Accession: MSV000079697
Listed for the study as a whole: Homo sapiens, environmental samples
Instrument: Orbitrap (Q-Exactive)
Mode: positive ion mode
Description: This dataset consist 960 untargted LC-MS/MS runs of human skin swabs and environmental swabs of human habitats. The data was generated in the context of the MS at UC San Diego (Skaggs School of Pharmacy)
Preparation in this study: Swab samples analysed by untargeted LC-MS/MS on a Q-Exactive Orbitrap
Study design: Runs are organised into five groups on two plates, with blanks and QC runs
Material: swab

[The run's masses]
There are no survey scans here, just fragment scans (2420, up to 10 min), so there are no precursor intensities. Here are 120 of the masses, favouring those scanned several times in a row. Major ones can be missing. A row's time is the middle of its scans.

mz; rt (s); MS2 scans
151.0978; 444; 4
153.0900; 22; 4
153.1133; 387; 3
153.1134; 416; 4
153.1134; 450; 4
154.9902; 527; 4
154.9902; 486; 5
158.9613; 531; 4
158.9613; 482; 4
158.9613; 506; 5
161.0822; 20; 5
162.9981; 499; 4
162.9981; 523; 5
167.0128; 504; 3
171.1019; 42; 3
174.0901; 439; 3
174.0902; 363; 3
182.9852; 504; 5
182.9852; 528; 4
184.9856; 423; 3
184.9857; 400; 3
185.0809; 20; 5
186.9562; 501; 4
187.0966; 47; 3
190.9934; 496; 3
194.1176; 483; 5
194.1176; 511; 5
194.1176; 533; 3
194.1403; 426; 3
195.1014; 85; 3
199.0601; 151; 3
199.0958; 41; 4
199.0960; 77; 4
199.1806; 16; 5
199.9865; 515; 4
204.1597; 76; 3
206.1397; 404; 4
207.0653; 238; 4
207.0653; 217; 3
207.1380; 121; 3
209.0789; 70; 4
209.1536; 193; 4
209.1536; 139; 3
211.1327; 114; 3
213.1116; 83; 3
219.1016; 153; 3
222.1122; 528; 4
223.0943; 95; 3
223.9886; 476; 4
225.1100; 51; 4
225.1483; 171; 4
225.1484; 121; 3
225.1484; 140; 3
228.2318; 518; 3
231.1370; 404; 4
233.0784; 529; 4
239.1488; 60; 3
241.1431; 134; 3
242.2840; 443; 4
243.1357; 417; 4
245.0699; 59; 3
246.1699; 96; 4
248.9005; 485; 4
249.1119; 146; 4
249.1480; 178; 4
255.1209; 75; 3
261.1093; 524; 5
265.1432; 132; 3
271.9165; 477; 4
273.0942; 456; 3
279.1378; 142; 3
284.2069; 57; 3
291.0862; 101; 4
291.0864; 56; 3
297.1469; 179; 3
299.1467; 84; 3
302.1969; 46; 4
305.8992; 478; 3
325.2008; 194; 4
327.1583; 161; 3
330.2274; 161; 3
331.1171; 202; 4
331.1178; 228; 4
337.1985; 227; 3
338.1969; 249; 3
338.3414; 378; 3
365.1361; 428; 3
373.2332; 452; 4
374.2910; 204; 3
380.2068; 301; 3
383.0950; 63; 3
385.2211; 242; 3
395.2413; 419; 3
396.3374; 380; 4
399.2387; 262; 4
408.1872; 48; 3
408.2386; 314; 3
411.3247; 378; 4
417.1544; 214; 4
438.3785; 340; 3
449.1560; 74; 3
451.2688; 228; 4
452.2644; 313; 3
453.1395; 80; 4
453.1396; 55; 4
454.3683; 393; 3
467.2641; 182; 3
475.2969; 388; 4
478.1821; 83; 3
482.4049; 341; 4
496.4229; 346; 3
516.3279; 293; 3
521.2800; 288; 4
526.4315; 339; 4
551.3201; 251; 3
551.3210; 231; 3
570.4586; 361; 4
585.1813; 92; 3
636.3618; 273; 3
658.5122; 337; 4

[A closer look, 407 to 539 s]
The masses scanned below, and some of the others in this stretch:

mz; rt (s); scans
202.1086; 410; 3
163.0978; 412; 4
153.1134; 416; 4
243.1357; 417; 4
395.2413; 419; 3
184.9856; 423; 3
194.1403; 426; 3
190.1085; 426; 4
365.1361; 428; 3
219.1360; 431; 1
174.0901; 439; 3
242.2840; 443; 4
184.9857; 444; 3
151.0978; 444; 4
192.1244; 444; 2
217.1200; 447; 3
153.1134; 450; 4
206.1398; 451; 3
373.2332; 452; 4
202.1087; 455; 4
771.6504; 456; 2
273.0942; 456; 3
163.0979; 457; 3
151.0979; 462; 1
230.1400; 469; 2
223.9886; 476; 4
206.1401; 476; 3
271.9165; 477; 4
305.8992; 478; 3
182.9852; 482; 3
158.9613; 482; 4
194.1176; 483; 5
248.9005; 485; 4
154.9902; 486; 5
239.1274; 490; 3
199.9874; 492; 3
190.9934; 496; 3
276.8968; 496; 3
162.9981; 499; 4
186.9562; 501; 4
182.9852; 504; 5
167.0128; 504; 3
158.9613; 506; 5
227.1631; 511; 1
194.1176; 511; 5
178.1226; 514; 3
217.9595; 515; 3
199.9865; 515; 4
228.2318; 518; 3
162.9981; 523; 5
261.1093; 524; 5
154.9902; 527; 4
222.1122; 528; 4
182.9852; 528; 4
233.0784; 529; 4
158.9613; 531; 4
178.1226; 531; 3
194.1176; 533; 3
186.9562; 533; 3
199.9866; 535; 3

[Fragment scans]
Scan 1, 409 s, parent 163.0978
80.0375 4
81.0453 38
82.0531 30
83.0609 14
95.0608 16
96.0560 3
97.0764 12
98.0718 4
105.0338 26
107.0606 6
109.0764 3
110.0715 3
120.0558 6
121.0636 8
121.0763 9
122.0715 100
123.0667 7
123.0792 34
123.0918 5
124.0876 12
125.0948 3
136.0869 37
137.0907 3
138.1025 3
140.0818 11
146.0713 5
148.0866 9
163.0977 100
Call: Composition C8H11N4+; not identified further.
Assigned peaks:
81.0453: C4H5N2+ (loss of C4H6N2)
83.0609: C4H7N2+ (loss of C4H4N2)
95.0608: C5H7N2+ (loss of C3H4N2)
97.0764: C5H9N2+ (loss of C3H2N2)
98.0718: C4H8N3+ (loss of C4H3N)
107.0606: C6H7N2+ (loss of C2H4N2)
120.0558: C6H6N3+ (loss of C2H5N)
121.0763: C7H9N2+ (loss of CH2N2)
122.0715: C6H8N3+ (loss of C2H3N)
124.0876: C6H10N3+ (loss of C2HN)
136.0869: C7H10N3+ (loss of HCN)
146.0713: C8H8N3+ (loss of NH3)
163.0977: precursor

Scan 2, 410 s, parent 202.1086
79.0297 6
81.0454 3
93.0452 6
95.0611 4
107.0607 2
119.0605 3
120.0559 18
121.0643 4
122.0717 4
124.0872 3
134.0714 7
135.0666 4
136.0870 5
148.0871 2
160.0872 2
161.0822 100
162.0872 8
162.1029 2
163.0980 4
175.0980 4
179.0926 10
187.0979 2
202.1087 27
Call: Composition C10H12N5+; not identified further.
Assigned peaks:
79.0297: C4H3N2+
93.0452: C5H5N2+
120.0559: C6H6N3+ (loss of C4H6N2)
134.0714: C7H8N3+ (loss of C3H4N2)
136.0870: C7H10N3+ (loss of C3H2N2)
161.0822: C8H9N4+ (loss of C2H3N)
175.0980: C9H11N4+ (loss of HCN)
202.1087: precursor

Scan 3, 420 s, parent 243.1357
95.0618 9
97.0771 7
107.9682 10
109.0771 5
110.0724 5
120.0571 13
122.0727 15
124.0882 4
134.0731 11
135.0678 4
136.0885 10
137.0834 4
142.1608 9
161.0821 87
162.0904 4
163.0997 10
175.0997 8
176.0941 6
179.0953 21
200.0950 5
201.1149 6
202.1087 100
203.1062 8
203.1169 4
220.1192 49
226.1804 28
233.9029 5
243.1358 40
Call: Composition C12H15N6+; not identified further. Another ion of the same compound would help confirm this.
Assigned peaks:
161.0821: C8H9N4+ (loss of C4H6N2)
202.1087: C10H12N5+ (loss of C2H3N)
243.1358: precursor

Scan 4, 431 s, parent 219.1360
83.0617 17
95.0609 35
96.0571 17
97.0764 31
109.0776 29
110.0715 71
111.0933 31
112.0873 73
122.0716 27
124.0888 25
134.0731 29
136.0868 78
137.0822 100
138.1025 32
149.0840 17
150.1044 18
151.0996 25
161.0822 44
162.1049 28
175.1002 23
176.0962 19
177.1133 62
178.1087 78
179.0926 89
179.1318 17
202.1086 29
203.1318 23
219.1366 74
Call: Composition C10H15N6+; not identified further.
Assigned peaks:
95.0609: C5H7N2+
97.0764: C5H9N2+
110.0715: C5H8N3+
112.0873: C5H10N3+
122.0716: C6H8N3+ (loss of C4H7N3)
136.0868: C7H10N3+ (loss of C3H5N3)
137.0822: C6H9N4+ (loss of C4H6N2)
138.1025: C7H12N3+ (loss of C3H3N3)
161.0822: C8H9N4+ (loss of C2H6N2)
178.1087: C8H12N5+ (loss of C2H3N)
202.1086: C10H12N5+ (loss of NH3)
219.1366: precursor

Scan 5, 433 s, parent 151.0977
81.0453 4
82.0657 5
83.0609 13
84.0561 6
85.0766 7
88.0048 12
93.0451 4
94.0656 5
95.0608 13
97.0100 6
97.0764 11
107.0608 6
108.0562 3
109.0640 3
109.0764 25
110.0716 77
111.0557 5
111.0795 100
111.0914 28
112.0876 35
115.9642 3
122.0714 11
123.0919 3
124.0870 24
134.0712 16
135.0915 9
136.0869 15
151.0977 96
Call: Composition C7H11N4+; not identified further.
Assigned peaks:
82.0657: C5H8N+ (loss of C2H3N3)
83.0609: C4H7N2+ (loss of C3H4N2)
84.0561: C3H6N3+ (loss of C4H5N)
85.0766: C4H9N2+ (loss of C3H2N2)
93.0451: C5H5N2+ (loss of C2H6N2)
94.0656: C6H8N+ (loss of CH3N3)
95.0608: C5H7N2+ (loss of C2H4N2)
97.0764: C5H9N2+ (loss of C2H2N2)
107.0608: C6H7N2+ (loss of CH4N2)
109.0764: C6H9N2+ (loss of CH2N2)
110.0716: C5H8N3+ (loss of C2H3N)
111.0914: C6H11N2+ (loss of CN2)
112.0876: C5H10N3+ (loss of C2HN)
122.0714: C6H8N3+ (loss of CH3N)
124.0870: C6H10N3+ (loss of HCN)
134.0712: C7H8N3+ (loss of NH3)
151.0977: precursor

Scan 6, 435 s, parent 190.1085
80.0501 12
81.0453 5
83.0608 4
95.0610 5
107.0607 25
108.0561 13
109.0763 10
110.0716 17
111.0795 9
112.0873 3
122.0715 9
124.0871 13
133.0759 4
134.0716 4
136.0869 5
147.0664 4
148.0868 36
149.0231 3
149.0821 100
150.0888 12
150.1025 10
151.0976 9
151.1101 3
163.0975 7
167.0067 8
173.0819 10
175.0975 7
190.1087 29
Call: Composition C9H12N5+; not identified further.
Assigned peaks:
80.0501: C5H6N+
81.0453: C4H5N2+
83.0608: C4H7N2+
95.0610: C5H7N2+ (loss of C4H5N3)
107.0607: C6H7N2+ (loss of C3H5N3)
108.0561: C5H6N3+ (loss of C4H6N2)
109.0763: C6H9N2+ (loss of C3H3N3)
110.0716: C5H8N3+ (loss of C4H4N2)
122.0715: C6H8N3+ (loss of C3H4N2)
124.0871: C6H10N3+ (loss of C3H2N2)
133.0759: C8H9N2+ (loss of CH3N3)
134.0716: C7H8N3+ (loss of C2H4N2)
136.0869: C7H10N3+ (loss of C2H2N2)
148.0868: C8H10N3+ (loss of CH2N2)
149.0821: C7H9N4+ (loss of C2H3N)
150.1025: C8H12N3+ (loss of CN2)
151.0976: C7H11N4+ (loss of C2HN)
163.0975: C8H11N4+ (loss of HCN)
173.0819: C9H9N4+ (loss of NH3)
190.1087: precursor

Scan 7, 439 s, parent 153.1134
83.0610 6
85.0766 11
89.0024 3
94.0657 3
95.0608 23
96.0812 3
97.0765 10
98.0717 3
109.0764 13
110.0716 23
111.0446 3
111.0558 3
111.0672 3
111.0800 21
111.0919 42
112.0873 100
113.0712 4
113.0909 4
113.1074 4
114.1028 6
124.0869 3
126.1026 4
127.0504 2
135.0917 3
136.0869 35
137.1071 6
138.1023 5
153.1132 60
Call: Composition C7H13N4+; not identified further.
Assigned peaks:
83.0610: C4H7N2+ (loss of C3H6N2)
85.0766: C4H9N2+ (loss of C3H4N2)
95.0608: C5H7N2+ (loss of C2H6N2)
97.0765: C5H9N2+ (loss of C2H4N2)
109.0764: C6H9N2+ (loss of CH4N2)
110.0716: C5H8N3+ (loss of C2H5N)
111.0919: C6H11N2+ (loss of CH2N2)
112.0873: C5H10N3+ (loss of C2H3N)
113.1074: C6H13N2+ (loss of CN2)
114.1028: C5H12N3+ (loss of C2HN)
136.0869: C7H10N3+ (loss of NH3)
153.1132: precursor

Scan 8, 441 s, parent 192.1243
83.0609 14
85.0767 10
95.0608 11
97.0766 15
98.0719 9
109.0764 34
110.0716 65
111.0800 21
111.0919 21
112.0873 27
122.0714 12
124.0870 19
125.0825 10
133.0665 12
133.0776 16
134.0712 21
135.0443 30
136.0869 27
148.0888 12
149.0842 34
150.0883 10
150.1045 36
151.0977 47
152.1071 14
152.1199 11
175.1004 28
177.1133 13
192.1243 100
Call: Composition C9H14N5+; not identified further.
Assigned peaks:
83.0609: C4H7N2+
85.0767: C4H9N2+
95.0608: C5H7N2+ (loss of C4H7N3)
97.0766: C5H9N2+ (loss of C4H5N3)
98.0719: C4H8N3+ (loss of C5H6N2)
109.0764: C6H9N2+ (loss of C3H5N3)
110.0716: C5H8N3+ (loss of C4H6N2)
111.0919: C6H11N2+ (loss of C3H3N3)
112.0873: C5H10N3+ (loss of C4H4N2)
122.0714: C6H8N3+ (loss of C3H6N2)
124.0870: C6H10N3+ (loss of C3H4N2)
125.0825: C5H9N4+ (loss of C4H5N)
134.0712: C7H8N3+ (loss of C2H6N2)
136.0869: C7H10N3+ (loss of C2H4N2)
151.0977: C7H11N4+ (loss of C2H3N)
192.1243: precursor

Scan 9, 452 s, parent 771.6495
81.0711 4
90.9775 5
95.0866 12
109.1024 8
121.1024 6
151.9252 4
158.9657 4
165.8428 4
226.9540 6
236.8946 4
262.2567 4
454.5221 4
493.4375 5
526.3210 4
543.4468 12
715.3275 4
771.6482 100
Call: Ion formula probably C47H88NaO6+. This scan alone may not settle the call.

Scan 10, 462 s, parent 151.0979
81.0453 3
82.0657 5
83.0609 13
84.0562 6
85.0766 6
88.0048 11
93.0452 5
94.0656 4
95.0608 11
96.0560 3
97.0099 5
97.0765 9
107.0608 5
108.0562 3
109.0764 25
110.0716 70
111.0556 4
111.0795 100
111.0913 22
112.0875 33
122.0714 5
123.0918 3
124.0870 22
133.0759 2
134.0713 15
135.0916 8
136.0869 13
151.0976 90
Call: Composition C7H11N4+; not identified further.
Assigned peaks:
82.0657: C5H8N+ (loss of C2H3N3)
83.0609: C4H7N2+ (loss of C3H4N2)
84.0562: C3H6N3+ (loss of C4H5N)
85.0766: C4H9N2+ (loss of C3H2N2)
93.0452: C5H5N2+ (loss of C2H6N2)
94.0656: C6H8N+ (loss of CH3N3)
95.0608: C5H7N2+ (loss of C2H4N2)
97.0765: C5H9N2+ (loss of C2H2N2)
107.0608: C6H7N2+ (loss of CH4N2)
109.0764: C6H9N2+ (loss of CH2N2)
110.0716: C5H8N3+ (loss of C2H3N)
111.0913: C6H11N2+ (loss of CN2)
112.0875: C5H10N3+ (loss of C2HN)
122.0714: C6H8N3+ (loss of CH3N)
124.0870: C6H10N3+ (loss of HCN)
134.0713: C7H8N3+ (loss of NH3)
151.0976: precursor

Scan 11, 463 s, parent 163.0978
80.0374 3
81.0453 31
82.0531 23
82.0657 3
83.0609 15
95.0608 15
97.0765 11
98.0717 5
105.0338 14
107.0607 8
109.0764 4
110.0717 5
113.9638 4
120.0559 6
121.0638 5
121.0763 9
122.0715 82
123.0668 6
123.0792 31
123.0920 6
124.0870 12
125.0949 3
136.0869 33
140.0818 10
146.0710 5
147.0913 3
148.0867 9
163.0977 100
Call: Composition C8H11N4+; not identified further.
Assigned peaks:
81.0453: C4H5N2+ (loss of C4H6N2)
83.0609: C4H7N2+ (loss of C4H4N2)
95.0608: C5H7N2+ (loss of C3H4N2)
97.0765: C5H9N2+ (loss of C3H2N2)
98.0717: C4H8N3+ (loss of C4H3N)
107.0607: C6H7N2+ (loss of C2H4N2)
109.0764: C6H9N2+ (loss of C2H2N2)
110.0717: C5H8N3+ (loss of C3H3N)
120.0559: C6H6N3+ (loss of C2H5N)
121.0763: C7H9N2+ (loss of CH2N2)
122.0715: C6H8N3+ (loss of C2H3N)
124.0870: C6H10N3+ (loss of C2HN)
136.0869: C7H10N3+ (loss of HCN)
146.0710: C8H8N3+ (loss of NH3)
163.0977: precursor

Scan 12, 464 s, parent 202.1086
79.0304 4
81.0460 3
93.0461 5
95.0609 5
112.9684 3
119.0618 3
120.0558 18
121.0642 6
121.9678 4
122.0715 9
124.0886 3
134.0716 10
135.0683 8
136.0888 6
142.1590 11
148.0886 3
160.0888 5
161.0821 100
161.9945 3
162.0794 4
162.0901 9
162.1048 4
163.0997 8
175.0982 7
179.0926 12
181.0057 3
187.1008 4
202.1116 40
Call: Composition C10H12N5+; not identified further.
Assigned peaks:
95.0609: C5H7N2+
120.0558: C6H6N3+ (loss of C4H6N2)
122.0715: C6H8N3+ (loss of C4H4N2)
134.0716: C7H8N3+ (loss of C3H4N2)
161.0821: C8H9N4+ (loss of C2H3N)
175.0982: C9H11N4+ (loss of HCN)

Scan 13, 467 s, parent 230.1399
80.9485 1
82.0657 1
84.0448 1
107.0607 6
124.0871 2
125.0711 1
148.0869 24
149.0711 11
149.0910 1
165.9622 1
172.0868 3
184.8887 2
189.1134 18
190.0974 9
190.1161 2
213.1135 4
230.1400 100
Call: Composition C12H16N5+; not identified further.
Assigned peaks:
107.0607: C6H7N2+
124.0871: C6H10N3+
148.0869: C8H10N3+ (loss of C4H6N2)
172.0868: C10H10N3+ (loss of C2H6N2)
189.1134: C10H13N4+ (loss of C2H3N)
213.1135: C12H13N4+ (loss of NH3)
230.1400: precursor

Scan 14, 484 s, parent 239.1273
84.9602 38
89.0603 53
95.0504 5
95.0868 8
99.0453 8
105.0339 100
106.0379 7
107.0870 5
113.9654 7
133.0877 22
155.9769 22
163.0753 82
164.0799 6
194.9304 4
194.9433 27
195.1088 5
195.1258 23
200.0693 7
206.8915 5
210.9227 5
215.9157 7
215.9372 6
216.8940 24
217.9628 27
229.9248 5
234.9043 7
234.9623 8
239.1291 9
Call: C13H19O4+; most likely C13H18O4 as [M+H]+. No structure assigned. Class: Benzene and substituted derivatives.
Assigned peaks:
89.0603: C4H9O2+
105.0339: C7H5O+
163.0753: C10H11O2+ (loss of C3H8O2)
239.1291: precursor

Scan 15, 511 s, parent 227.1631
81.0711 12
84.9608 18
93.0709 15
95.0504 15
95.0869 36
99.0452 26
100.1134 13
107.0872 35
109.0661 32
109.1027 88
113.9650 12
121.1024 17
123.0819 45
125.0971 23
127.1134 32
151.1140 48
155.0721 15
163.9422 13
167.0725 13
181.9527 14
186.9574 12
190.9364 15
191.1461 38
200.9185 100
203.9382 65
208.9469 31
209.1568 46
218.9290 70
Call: C13H23O3+; most likely C13H22O3 as [M+H]+. No structure assigned. Much of the strong signal is not assigned to this ion.

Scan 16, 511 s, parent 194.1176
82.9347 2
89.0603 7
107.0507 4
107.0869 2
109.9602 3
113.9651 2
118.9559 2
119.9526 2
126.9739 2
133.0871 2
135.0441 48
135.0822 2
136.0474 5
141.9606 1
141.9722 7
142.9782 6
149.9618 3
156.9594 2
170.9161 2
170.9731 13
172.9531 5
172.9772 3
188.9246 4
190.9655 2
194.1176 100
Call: Composition C11H16NO2+; not identified further.
Assigned peaks:
135.0441: C8H7O2+ (loss of C3H9N)
194.1176: precursor

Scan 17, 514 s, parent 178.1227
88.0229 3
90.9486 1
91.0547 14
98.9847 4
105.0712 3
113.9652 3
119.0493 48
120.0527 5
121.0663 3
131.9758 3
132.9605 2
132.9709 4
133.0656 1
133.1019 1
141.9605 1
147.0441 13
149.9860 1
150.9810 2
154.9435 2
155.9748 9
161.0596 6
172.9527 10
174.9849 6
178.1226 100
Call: Composition C11H16NO+; not identified further.
Assigned peaks:
91.0547: C7H7+ (loss of C4H9NO)
119.0493: C8H7O+ (loss of C3H9N)
178.1226: precursor

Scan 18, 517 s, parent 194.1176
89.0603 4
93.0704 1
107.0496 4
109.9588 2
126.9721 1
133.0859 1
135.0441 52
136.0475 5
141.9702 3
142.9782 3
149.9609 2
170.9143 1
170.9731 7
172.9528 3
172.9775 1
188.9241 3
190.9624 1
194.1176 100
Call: Composition C11H16NO2+; not identified further.
Assigned peaks:
107.0496: C7H7O+ (loss of C4H9NO)
135.0441: C8H7O2+ (loss of C3H9N)
194.1176: precursor

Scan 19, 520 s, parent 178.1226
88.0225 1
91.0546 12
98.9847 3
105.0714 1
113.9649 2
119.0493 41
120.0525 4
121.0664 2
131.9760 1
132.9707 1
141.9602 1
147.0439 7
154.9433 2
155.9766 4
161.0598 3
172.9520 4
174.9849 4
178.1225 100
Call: Composition C11H16NO+; not identified further.
Assigned peaks:
91.0546: C7H7+ (loss of C4H9NO)
119.0493: C8H7O+ (loss of C3H9N)
178.1225: precursor

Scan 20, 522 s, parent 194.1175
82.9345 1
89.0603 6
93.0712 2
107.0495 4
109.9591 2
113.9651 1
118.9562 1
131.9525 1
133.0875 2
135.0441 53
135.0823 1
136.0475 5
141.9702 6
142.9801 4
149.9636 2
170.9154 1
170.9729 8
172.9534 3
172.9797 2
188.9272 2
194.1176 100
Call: Composition C11H16NO2+; not identified further.
Assigned peaks:
107.0495: C7H7O+ (loss of C4H9NO)
135.0441: C8H7O2+ (loss of C3H9N)
194.1176: precursor

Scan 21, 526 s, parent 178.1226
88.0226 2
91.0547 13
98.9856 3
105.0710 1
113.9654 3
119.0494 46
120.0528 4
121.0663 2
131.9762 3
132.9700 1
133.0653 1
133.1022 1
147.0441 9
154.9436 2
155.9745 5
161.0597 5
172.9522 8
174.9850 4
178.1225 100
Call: Composition C11H16NO+; not identified further.
Assigned peaks:
91.0547: C7H7+ (loss of C4H9NO)
119.0494: C8H7O+ (loss of C3H9N)
178.1225: precursor

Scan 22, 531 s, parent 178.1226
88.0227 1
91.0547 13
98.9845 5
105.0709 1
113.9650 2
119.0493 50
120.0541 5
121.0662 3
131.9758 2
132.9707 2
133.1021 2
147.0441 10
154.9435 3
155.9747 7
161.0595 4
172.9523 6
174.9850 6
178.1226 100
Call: Composition C11H16NO+; not identified further.
Assigned peaks:
91.0547: C7H7+ (loss of C4H9NO)
119.0493: C8H7O+ (loss of C3H9N)
178.1226: precursor

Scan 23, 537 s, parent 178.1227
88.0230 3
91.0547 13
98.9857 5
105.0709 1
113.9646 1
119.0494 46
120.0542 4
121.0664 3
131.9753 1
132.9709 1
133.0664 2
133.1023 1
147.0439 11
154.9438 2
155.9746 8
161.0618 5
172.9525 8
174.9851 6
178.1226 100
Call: Composition C11H16NO+; not identified further.
Assigned peaks:
91.0547: C7H7+ (loss of C4H9NO)
119.0494: C8H7O+ (loss of C3H9N)
178.1226: precursor

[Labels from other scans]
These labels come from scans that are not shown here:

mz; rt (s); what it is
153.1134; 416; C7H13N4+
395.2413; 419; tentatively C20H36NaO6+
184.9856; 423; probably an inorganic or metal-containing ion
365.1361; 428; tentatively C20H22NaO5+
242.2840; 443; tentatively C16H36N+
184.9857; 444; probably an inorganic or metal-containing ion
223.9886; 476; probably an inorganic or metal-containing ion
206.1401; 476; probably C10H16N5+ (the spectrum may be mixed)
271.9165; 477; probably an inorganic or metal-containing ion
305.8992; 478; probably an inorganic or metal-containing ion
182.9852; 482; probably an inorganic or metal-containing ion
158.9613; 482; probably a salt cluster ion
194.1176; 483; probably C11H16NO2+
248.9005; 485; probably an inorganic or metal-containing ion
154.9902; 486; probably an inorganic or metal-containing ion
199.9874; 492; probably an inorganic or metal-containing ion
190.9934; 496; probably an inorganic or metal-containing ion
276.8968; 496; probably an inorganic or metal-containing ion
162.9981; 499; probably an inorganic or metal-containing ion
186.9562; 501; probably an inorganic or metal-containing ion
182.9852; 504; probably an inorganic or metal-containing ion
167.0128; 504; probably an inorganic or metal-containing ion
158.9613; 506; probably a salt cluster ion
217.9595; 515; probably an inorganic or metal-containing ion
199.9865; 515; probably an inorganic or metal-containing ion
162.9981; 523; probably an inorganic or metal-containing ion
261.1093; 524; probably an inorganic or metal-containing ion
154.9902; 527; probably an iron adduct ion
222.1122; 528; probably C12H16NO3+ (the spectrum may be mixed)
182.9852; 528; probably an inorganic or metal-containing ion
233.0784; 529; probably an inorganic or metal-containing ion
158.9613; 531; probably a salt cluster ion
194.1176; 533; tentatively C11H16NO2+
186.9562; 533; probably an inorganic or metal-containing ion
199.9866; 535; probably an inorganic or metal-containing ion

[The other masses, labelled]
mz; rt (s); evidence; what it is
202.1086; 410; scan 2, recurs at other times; C10H12N5+ (perhaps background, or a peak's tail)
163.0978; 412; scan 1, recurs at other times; C8H11N4+ (perhaps background, or a peak's tail)
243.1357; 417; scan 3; probably C12H15N6+
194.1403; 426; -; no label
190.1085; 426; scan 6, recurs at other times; C9H12N5+ (perhaps background, or a peak's tail)
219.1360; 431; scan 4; C10H15N6+
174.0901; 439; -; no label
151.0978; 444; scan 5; C7H11N4+
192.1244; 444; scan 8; C9H14N5+
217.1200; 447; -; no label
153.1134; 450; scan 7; C7H13N4+
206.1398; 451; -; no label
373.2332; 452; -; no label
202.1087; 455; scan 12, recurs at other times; C10H12N5+ (perhaps background, or a peak's tail)
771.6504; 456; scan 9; tentatively C47H88NaO6+
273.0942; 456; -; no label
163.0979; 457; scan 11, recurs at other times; C8H11N4+ (perhaps background, or a peak's tail)
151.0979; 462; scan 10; C7H11N4+
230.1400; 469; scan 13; C12H16N5+
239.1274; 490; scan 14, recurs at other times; probably C13H18O4 [M+H]+ (perhaps background, or a peak's tail)
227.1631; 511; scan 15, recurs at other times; probably C13H22O3 [M+H]+ (the spectrum may be mixed) (perhaps background, or a peak's tail)
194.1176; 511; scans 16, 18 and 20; C11H16NO2+
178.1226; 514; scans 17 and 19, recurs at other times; C11H16NO+ (perhaps background, or a peak's tail)
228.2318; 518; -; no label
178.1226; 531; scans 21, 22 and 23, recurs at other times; C11H16NO+ (perhaps background, or a peak's tail)